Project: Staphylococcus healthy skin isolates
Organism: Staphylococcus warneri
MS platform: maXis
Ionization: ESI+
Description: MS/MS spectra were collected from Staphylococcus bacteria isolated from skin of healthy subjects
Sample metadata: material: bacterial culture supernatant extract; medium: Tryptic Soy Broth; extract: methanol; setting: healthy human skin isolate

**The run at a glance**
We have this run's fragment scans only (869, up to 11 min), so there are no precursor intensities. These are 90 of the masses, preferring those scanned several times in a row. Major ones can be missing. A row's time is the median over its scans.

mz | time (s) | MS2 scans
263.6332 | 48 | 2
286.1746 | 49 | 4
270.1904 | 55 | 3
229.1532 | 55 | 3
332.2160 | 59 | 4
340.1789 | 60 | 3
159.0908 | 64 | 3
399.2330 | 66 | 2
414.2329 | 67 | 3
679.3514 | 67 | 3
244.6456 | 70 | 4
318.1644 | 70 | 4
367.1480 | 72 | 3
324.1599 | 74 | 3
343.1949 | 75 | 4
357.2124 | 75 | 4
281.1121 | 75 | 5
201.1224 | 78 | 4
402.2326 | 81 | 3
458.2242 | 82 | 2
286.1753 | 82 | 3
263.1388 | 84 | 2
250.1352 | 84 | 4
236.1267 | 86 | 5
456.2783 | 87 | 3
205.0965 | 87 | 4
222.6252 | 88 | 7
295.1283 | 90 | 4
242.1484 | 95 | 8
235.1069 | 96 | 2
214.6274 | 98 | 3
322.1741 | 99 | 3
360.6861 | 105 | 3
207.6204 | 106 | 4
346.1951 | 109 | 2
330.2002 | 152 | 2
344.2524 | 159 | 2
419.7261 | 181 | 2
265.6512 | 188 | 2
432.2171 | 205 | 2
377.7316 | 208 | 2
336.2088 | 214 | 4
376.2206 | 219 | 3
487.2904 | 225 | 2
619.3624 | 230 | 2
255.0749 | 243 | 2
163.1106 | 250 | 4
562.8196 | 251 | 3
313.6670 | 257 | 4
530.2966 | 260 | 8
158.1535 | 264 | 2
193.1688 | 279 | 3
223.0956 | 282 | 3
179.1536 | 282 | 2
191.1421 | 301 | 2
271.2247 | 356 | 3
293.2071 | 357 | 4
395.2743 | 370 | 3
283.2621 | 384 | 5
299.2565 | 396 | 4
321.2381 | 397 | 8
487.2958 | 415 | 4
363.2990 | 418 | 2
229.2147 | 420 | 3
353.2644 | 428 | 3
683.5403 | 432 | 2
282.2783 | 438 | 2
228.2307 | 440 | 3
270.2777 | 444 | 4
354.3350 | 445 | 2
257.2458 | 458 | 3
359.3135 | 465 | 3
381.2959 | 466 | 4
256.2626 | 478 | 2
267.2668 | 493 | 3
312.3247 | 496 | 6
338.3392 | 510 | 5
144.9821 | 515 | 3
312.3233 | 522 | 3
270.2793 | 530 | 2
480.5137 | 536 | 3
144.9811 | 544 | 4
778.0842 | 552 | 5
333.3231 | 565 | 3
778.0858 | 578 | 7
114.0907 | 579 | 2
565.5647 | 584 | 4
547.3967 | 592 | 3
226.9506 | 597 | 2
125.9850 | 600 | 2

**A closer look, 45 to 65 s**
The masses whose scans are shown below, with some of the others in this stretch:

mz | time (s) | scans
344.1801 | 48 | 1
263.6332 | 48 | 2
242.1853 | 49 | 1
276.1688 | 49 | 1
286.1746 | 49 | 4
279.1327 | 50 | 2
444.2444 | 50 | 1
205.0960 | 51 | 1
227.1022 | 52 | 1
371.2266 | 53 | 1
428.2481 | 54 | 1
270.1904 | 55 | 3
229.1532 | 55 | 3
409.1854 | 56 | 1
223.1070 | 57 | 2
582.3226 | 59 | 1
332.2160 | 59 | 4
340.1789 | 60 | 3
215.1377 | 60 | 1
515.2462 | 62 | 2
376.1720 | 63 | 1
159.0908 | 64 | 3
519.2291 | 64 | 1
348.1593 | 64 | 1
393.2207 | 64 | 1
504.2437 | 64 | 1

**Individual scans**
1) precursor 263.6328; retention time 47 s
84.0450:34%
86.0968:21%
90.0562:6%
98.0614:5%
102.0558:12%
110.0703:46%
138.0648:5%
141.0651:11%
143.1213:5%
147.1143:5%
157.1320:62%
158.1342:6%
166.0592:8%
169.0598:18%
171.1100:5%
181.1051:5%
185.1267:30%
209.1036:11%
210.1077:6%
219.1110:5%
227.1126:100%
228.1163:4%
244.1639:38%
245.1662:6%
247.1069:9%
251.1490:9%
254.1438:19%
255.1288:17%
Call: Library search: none. No formula scored well.

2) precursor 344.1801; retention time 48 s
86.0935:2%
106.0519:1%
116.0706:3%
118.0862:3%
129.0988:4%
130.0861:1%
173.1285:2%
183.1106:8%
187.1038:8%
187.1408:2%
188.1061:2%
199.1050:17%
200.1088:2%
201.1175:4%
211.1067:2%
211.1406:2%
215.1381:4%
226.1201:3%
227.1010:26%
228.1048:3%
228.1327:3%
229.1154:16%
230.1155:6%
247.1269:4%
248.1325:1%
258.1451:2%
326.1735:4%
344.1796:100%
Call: Tentatively Pro-Glu-Val, CC(C)C(NC(=O)C(CCC(=O)O)NC(=O)C1CCCN1)C(=O)O or a related isomer (C15H25N3O6, [M+H]+). Class: Carboxylic acids and derivatives.
Assigned peaks: m/z 116.0706 C5H10NO2+; m/z 118.0862 C5H12NO2+; m/z 130.0861 C6H12NO2+; m/z 173.1285 C8H17N2O2+ loss of C7H9NO4; m/z 183.1106 C9H15N2O2+ loss of C6H11NO4; m/z 211.1067 C10H15N2O3+ loss of C5H11NO3; m/z 215.1381 C10H19N2O3+ loss of C5H7NO3; m/z 226.1201 C10H16N3O3+ loss of C5H10O3; m/z 227.1010 C10H15N2O4+ loss of C5H11NO2; m/z 228.1327 C10H18N3O3+ loss of C5H8O3; m/z 229.1154 C10H17N2O4+ loss of C5H9NO2; m/z 247.1269 C10H19N2O5+ loss of C5H7NO; m/z 258.1451 C11H20N3O4+ loss of C4H6O2; m/z 326.1735 C15H24N3O5+ loss of H2O; m/z 344.1796 precursor

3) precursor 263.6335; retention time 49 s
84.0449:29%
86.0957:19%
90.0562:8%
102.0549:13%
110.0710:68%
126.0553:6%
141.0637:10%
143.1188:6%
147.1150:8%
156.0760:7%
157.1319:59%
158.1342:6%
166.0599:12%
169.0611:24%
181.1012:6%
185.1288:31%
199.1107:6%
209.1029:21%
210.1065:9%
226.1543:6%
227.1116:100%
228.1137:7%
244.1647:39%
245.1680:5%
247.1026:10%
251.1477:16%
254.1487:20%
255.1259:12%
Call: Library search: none. No formula scored well.

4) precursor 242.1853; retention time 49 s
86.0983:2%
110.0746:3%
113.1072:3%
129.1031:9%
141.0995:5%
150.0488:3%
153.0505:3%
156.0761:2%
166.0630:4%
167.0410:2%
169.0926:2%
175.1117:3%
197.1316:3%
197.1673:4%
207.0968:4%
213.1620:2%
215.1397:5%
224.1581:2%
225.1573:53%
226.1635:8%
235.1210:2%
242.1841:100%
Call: Tentative composition C12H24N3O2+. A better scan would help confirm this.
Assigned peaks: m/z 113.1072 C6H13N2+ loss of C6H11NO2; m/z 129.1031 C6H13N2O+ loss of C6H11NO; m/z 156.0761 C6H10N3O2+ loss of C6H14; m/z 213.1620 C11H21N2O2+ loss of CH3N; m/z 225.1573 C12H21N2O2+ loss of NH3; m/z 242.1841 precursor

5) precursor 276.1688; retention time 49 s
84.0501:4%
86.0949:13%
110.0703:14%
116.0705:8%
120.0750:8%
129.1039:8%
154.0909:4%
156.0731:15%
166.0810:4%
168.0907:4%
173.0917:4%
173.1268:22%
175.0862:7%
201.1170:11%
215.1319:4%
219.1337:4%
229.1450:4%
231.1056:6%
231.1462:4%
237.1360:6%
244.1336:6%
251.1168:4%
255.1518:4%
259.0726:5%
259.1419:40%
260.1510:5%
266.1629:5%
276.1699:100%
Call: Ion C15H22N3O2+, likely [M+H]+ of C15H21N3O2; structure open. A better scan would help confirm this.
Assigned peaks: m/z 86.0949 C5H12N+ loss of C10H10N2O2; m/z 110.0703 C5H8N3+ loss of C10H14O2; m/z 116.0705 C5H10NO2+ loss of C10H12N2; m/z 120.0750 C3H10N3O2+ loss of C12H12; m/z 129.1039 C6H13N2O+ loss of C9H9NO; m/z 173.1268 C8H17N2O2+ loss of C7H5N; m/z 175.0862 C10H11N2O+ loss of C5H11NO; m/z 231.1462 C14H19N2O+ loss of CH3NO; m/z 259.1419 C15H19N2O2+ loss of NH3; m/z 276.1699 precursor

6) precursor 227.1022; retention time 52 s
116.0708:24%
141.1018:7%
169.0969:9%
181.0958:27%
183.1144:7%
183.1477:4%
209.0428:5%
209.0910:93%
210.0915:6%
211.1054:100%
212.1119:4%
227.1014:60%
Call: Tentative composition C10H15N2O4+.
Ranked candidates for C10H14N2O4 [M+H]+: Cyclo(Pro-Glu), O=C(O)CCC1NC(=O)C2CCCN2C1=O, p=0.35; something else, p=0.65
Assigned peaks: m/z 116.0708 C5H10NO2+ loss of C5H5NO2; m/z 141.1018 C7H13N2O+ loss of C3H2O3; m/z 169.0969 C8H13N2O2+ loss of C2H2O2; m/z 181.0958 C9H13N2O2+ loss of CH2O2; m/z 183.1144 C9H15N2O2+ loss of CO2; m/z 209.0910 C10H13N2O3+ loss of H2O; m/z 227.1014 precursor

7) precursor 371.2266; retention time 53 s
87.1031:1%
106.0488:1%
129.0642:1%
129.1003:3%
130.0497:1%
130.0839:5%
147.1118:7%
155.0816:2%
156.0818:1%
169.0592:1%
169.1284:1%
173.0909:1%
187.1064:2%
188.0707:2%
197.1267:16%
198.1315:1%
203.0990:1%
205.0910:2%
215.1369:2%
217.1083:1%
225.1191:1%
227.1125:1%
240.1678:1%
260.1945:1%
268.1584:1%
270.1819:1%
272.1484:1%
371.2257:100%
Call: Ion C17H31N4O5+, likely [M+H]+ of C17H30N4O5; structure open.
Ranked candidates for C17H30N4O5 [M+H]+: Pyroglutamylisoleucyllysine, CCC(C)C(NC(=O)C1CCC(=O)N1)C(=O)NC(CCCCN)C(=O)O, p=0.11; PyroGlu-Leu-Lys, CC(C)CC(NC(=O)C1CCC(=O)N1)C(=O)NC(CCCCN)C(=O)O, p=0.11; something else, p=0.78
Assigned peaks: m/z 106.0488 C3H8NO3+; m/z 129.0642 C5H9N2O2+; m/z 129.1003 C6H13N2O+; m/z 130.0497 C5H8NO3+; m/z 147.1118 C6H15N2O2+; m/z 155.0816 C7H11N2O2+; m/z 156.0818 C11H10N+; m/z 169.0592 C7H9N2O3+; m/z 173.0909 C7H13N2O3+ loss of C10H18N2O2; m/z 187.1064 C8H15N2O3+ loss of C9H16N2O2; m/z 188.0707 C11H10NO2+; m/z 197.1267 C10H17N2O2+ loss of C7H14N2O3; m/z 205.0910 C6H13N4O4+ loss of C11H18O; m/z 215.1369 C10H19N2O3+ loss of C7H12N2O2; m/z 217.1083 C10H17O5+ loss of C7H14N4; m/z 225.1191 C6H17N4O5+ loss of C11H14; m/z 227.1125 C9H15N4O3+ loss of C8H16O2; m/z 240.1678 C12H22N3O2+ loss of C5H9NO3; m/z 260.1945 C12H26N3O3+ loss of C5H5NO2; m/z 270.1819 C13H24N3O3+ loss of C4H7NO2; m/z 272.1484 C13H22NO5+ loss of C4H9N3; m/z 371.2257 precursor

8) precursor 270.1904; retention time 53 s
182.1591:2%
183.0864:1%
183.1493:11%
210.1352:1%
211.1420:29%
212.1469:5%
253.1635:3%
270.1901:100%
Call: Tentatively cyclo(L-Leu-Arg), CC(C)CC1NC(=O)C(CCCNC(=N)N)NC1=O or a related isomer (C12H23N5O2, [M+H]+). Class: Carboxylic acids and derivatives.
Ranked candidates for C12H23N5O2 [M+H]+: cyclo(L-Leu-Arg), CC(C)CC1NC(=O)C(CCCNC(=N)N)NC1=O, p=0.36; CCC(C)C1NC(=O)C(CCCNC(=N)N)NC1=O (in silico), p=0.08; something else, p=0.56
Assigned peaks: m/z 183.0864 C7H11N4O2+ loss of C5H13N; m/z 183.1493 C10H19N2O+ loss of C2H5N3O; m/z 210.1352 C9H16N5O+ loss of C3H8O; m/z 253.1635 C12H21N4O2+ loss of NH3; m/z 270.1901 precursor

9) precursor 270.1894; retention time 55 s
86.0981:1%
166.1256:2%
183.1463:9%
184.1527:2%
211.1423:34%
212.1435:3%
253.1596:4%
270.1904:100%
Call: Tentative composition C12H24N5O2+. A better scan would help confirm this.
Ranked candidates for C12H23N5O2 [M+H]+: cyclo(L-Leu-Arg), CC(C)CC1NC(=O)C(CCCNC(=N)N)NC1=O, p=0.24; CCC(C)C1NC(=O)C(CCCNC(=N)N)NC1=O (in silico), p=0.03; something else, p=0.73
Assigned peaks: m/z 86.0981 C5H12N+ loss of C7H12N4O2; m/z 270.1904 precursor

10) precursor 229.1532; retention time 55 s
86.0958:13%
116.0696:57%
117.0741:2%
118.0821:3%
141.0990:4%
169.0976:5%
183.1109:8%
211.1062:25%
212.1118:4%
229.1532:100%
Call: Tentative composition C11H21N2O3+. Class: Carboxylic acids and derivatives.
Ranked candidates for C11H20N2O3 [M+H]+: H-Ile-Pro-OH, CCC(C)C(N)C(=O)N1CCCC1C(=O)O, p=0.06; Leucylproline, CC(C)CC(N)C(=O)N1CCCC1C(=O)O, p=0.06; something else, p=0.88
Assigned peaks: m/z 86.0958 C5H12N+ loss of C6H9NO3; m/z 116.0696 C5H10NO2+ loss of C6H11NO; m/z 169.0976 C8H13N2O2+ loss of C3H8O; m/z 183.1109 C9H15N2O2+ loss of C2H6O; m/z 229.1532 precursor

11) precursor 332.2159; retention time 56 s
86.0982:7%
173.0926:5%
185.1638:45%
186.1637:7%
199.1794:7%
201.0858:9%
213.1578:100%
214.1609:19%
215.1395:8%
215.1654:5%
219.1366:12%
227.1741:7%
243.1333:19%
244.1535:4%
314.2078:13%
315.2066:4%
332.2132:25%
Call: Tentative composition C15H30N3O5+.
Ranked candidates for C15H29N3O5 [M+H]+: Leu-Val-Thr, CC(C)CC(N)C(=O)NC(C(=O)NC(C(=O)O)C(C)O)C(C)C, p=0.10; Ile-Val-Thr, CCC(C)C(N)C(=O)NC(C(=O)NC(C(=O)O)C(C)O)C(C)C, p=0.04; something else, p=0.86
Assigned peaks: m/z 86.0982 C5H12N+; m/z 173.0926 C7H13N2O3+ loss of C8H17NO2; m/z 185.1638 C10H21N2O+ loss of C5H9NO4; m/z 199.1794 C11H23N2O+ loss of C4H7NO4; m/z 201.0858 C8H13N2O4+ loss of C7H17NO; m/z 213.1578 C11H21N2O2+ loss of C4H9NO3; m/z 215.1395 C10H19N2O3+ loss of C5H11NO2; m/z 219.1366 C14H19O2+; m/z 227.1741 C12H23N2O2+ loss of C3H7NO3; m/z 243.1333 C11H19N2O4+ loss of C4H11NO; m/z 244.1535 C12H22NO4+ loss of C3H8N2O; m/z 314.2078 C15H28N3O4+ loss of H2O

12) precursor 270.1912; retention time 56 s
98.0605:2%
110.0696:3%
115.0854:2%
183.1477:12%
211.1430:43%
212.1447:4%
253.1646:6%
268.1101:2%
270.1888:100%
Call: Tentatively cyclo(L-Leu-Arg), CC(C)CC1NC(=O)C(CCCNC(=N)N)NC1=O or a related isomer (C12H23N5O2, [M+H]+).
Ranked candidates for C12H23N5O2 [M+H]+: cyclo(L-Leu-Arg), CC(C)CC1NC(=O)C(CCCNC(=N)N)NC1=O, p=0.36; CCC(C)C1NC(=O)C(CCCNC(=N)N)NC1=O (in silico), p=0.08; something else, p=0.56
Assigned peaks: m/z 98.0605 C5H8NO+ loss of C7H16N4O; m/z 110.0696 C5H8N3+ loss of C7H16N2O2; m/z 115.0854 C5H11N2O+ loss of C7H13N3O; m/z 211.1430 C11H19N2O2+ loss of CH5N3; m/z 253.1646 C12H21N4O2+ loss of NH3

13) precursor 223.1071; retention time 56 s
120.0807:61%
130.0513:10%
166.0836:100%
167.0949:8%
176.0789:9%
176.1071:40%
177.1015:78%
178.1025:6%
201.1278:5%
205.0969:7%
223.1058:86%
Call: [M+H]+ of C11H14N2O3; probably Glycyl-phenylalanine, NCC(=O)NC(Cc1ccccc1)C(=O)O or a near isomer.

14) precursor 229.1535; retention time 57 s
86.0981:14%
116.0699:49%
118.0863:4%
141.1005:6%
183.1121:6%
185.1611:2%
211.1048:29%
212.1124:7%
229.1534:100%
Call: Tentative composition C11H21N2O3+.
Ranked candidates for C11H20N2O3 [M+H]+: H-Ile-Pro-OH, CCC(C)C(N)C(=O)N1CCCC1C(=O)O, p=0.13; Leucylproline, CC(C)CC(N)C(=O)N1CCCC1C(=O)O, p=0.11; something else, p=0.76
Assigned peaks: m/z 86.0981 C5H12N+ loss of C6H9NO3; m/z 116.0699 C5H10NO2+ loss of C6H11NO; m/z 118.0863 C5H12NO2+ loss of C6H9NO; m/z 141.1005 C7H13N2O+ loss of C4H8O2; m/z 183.1121 C9H15N2O2+ loss of C2H6O; m/z 229.1534 precursor

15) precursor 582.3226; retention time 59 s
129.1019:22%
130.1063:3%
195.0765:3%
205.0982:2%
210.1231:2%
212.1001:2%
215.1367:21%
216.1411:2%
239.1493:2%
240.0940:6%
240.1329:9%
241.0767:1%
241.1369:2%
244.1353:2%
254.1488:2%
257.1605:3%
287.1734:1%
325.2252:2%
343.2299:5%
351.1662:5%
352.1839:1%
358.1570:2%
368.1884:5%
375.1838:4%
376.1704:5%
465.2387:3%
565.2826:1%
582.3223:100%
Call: Ion C26H44N7O8+, likely [M+H]+ of C26H43N7O8; structure open.
Ranked candidates for C26H43N7O8 [M+H]+: CC(C)C(NC(=O)C1CCCN1C(=O)C(CCCCN)NC(=O)C(CCC(N)=O)NC(=O)C1CCC(=O)N1)C(=O)O (in silico), p=0.15; something else, p=0.85
Assigned peaks: m/z 129.1019 C6H13N2O+; m/z 195.0765 C9H11N2O3+; m/z 205.0982 C11H13N2O2+; m/z 210.1231 C10H16N3O2+; m/z 240.0940 C5H14N5O6+; m/z 240.1329 C11H18N3O3+; m/z 254.1488 C12H20N3O3+; m/z 257.1605 C11H21N4O3+; m/z 351.1662 C16H23N4O5+; m/z 358.1570 C15H24N3O7+; m/z 465.2387 C22H33N4O7+ loss of C4H11N3O; m/z 582.3223 precursor

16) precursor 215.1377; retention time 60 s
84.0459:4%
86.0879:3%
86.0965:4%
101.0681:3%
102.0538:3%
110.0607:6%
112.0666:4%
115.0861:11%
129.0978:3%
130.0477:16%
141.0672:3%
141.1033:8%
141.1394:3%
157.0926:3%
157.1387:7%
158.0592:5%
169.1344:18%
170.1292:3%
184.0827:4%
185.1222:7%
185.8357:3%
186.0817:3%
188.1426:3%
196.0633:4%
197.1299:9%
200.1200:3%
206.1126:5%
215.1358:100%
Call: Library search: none. No formula scored well. Neutral losses: CH2O2 to 169.1344, C2H2O3 to 141.1394, C5H7NO3 to 86.0965. Fragments with one fitting formula: 141.1394 C8H17N2+, 115.0861 C5H11N2O+, 102.0538 C4H8NO2+, 86.0965 C5H12N+. Often a marker: 86.0965 (leucine or isoleucine immonium); isomers are possible.

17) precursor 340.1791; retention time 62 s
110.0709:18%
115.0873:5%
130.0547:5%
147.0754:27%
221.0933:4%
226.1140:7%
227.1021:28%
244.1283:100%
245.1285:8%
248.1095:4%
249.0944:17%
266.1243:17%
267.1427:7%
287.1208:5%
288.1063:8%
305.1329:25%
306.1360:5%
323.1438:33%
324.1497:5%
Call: Tentative composition C18H22N5O2+. A better scan would help confirm this. Some main peaks are unassigned, so the spectrum may be mixed.

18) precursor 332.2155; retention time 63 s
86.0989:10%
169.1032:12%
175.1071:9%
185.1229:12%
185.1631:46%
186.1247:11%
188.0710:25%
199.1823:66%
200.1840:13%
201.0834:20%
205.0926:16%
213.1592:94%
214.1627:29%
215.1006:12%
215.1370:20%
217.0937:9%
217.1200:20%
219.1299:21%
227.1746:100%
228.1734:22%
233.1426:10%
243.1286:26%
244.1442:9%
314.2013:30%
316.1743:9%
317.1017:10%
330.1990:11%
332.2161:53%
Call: Ion C15H30N3O5+, likely [M+H]+ of C15H29N3O5; structure open. A better scan would help confirm this.
Assigned peaks: m/z 175.1071 C7H15N2O3+ loss of C8H15NO2; m/z 185.1631 C10H21N2O+ loss of C5H9NO4; m/z 186.1247 C8H16N3O2+ loss of C7H14O3; m/z 199.1823 C11H23N2O+ loss of C4H7NO4; m/z 213.1592 C11H21N2O2+ loss of C4H9NO3; m/z 215.1006 C9H15N2O4+ loss of C6H15NO; m/z 215.1370 C10H19N2O3+ loss of C5H11NO2; m/z 227.1746 C12H23N2O2+ loss of C3H7NO3; m/z 244.1442 C14H18N3O+; m/z 332.2161 precursor

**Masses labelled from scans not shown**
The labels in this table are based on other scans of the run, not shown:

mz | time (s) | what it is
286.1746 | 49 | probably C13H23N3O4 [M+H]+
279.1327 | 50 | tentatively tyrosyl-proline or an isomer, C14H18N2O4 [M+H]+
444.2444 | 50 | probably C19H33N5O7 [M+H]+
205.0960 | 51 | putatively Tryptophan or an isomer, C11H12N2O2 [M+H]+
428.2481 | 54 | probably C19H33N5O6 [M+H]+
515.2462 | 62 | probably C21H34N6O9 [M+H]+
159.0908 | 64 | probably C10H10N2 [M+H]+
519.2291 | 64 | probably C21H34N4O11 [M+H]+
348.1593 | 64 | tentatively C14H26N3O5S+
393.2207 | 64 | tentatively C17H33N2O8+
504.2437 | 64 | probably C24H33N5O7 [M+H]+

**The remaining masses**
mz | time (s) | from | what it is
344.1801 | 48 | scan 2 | tentatively Pro-Glu-Val or an isomer, C15H25N3O6 [M+H]+
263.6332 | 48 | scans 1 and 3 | no label
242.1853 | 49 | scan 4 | tentatively C12H24N3O2+
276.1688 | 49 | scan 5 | probably C15H21N3O2 [M+H]+
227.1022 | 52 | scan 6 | tentatively C10H15N2O4+
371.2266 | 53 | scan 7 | probably C17H30N4O5 [M+H]+
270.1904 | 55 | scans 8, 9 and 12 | tentatively cyclo(L-Leu-Arg) or an isomer, C12H23N5O2 [M+H]+
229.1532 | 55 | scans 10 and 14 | tentatively C11H21N2O3+
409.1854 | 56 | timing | probably [2M+H]+ of the molecule that gives 205.0960 (putatively Tryptophan or an isomer)
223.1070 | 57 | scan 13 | likely Glycyl-phenylalanine or an isomer, C11H14N2O3 [M+H]+
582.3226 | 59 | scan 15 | probably C26H43N7O8 [M+H]+
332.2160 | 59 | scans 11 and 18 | probably C15H29N3O5 [M+H]+
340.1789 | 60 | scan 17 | tentatively C18H22N5O2+ (the spectrum may be mixed)
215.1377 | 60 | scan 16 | no label
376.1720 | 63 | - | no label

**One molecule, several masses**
- At 51 s, 2 masses probably come from one molecule, putatively Tryptophan or an isomer (C11H12N2O2): 205.0960 [M+H]+ and 409.1854 [2M+H]+.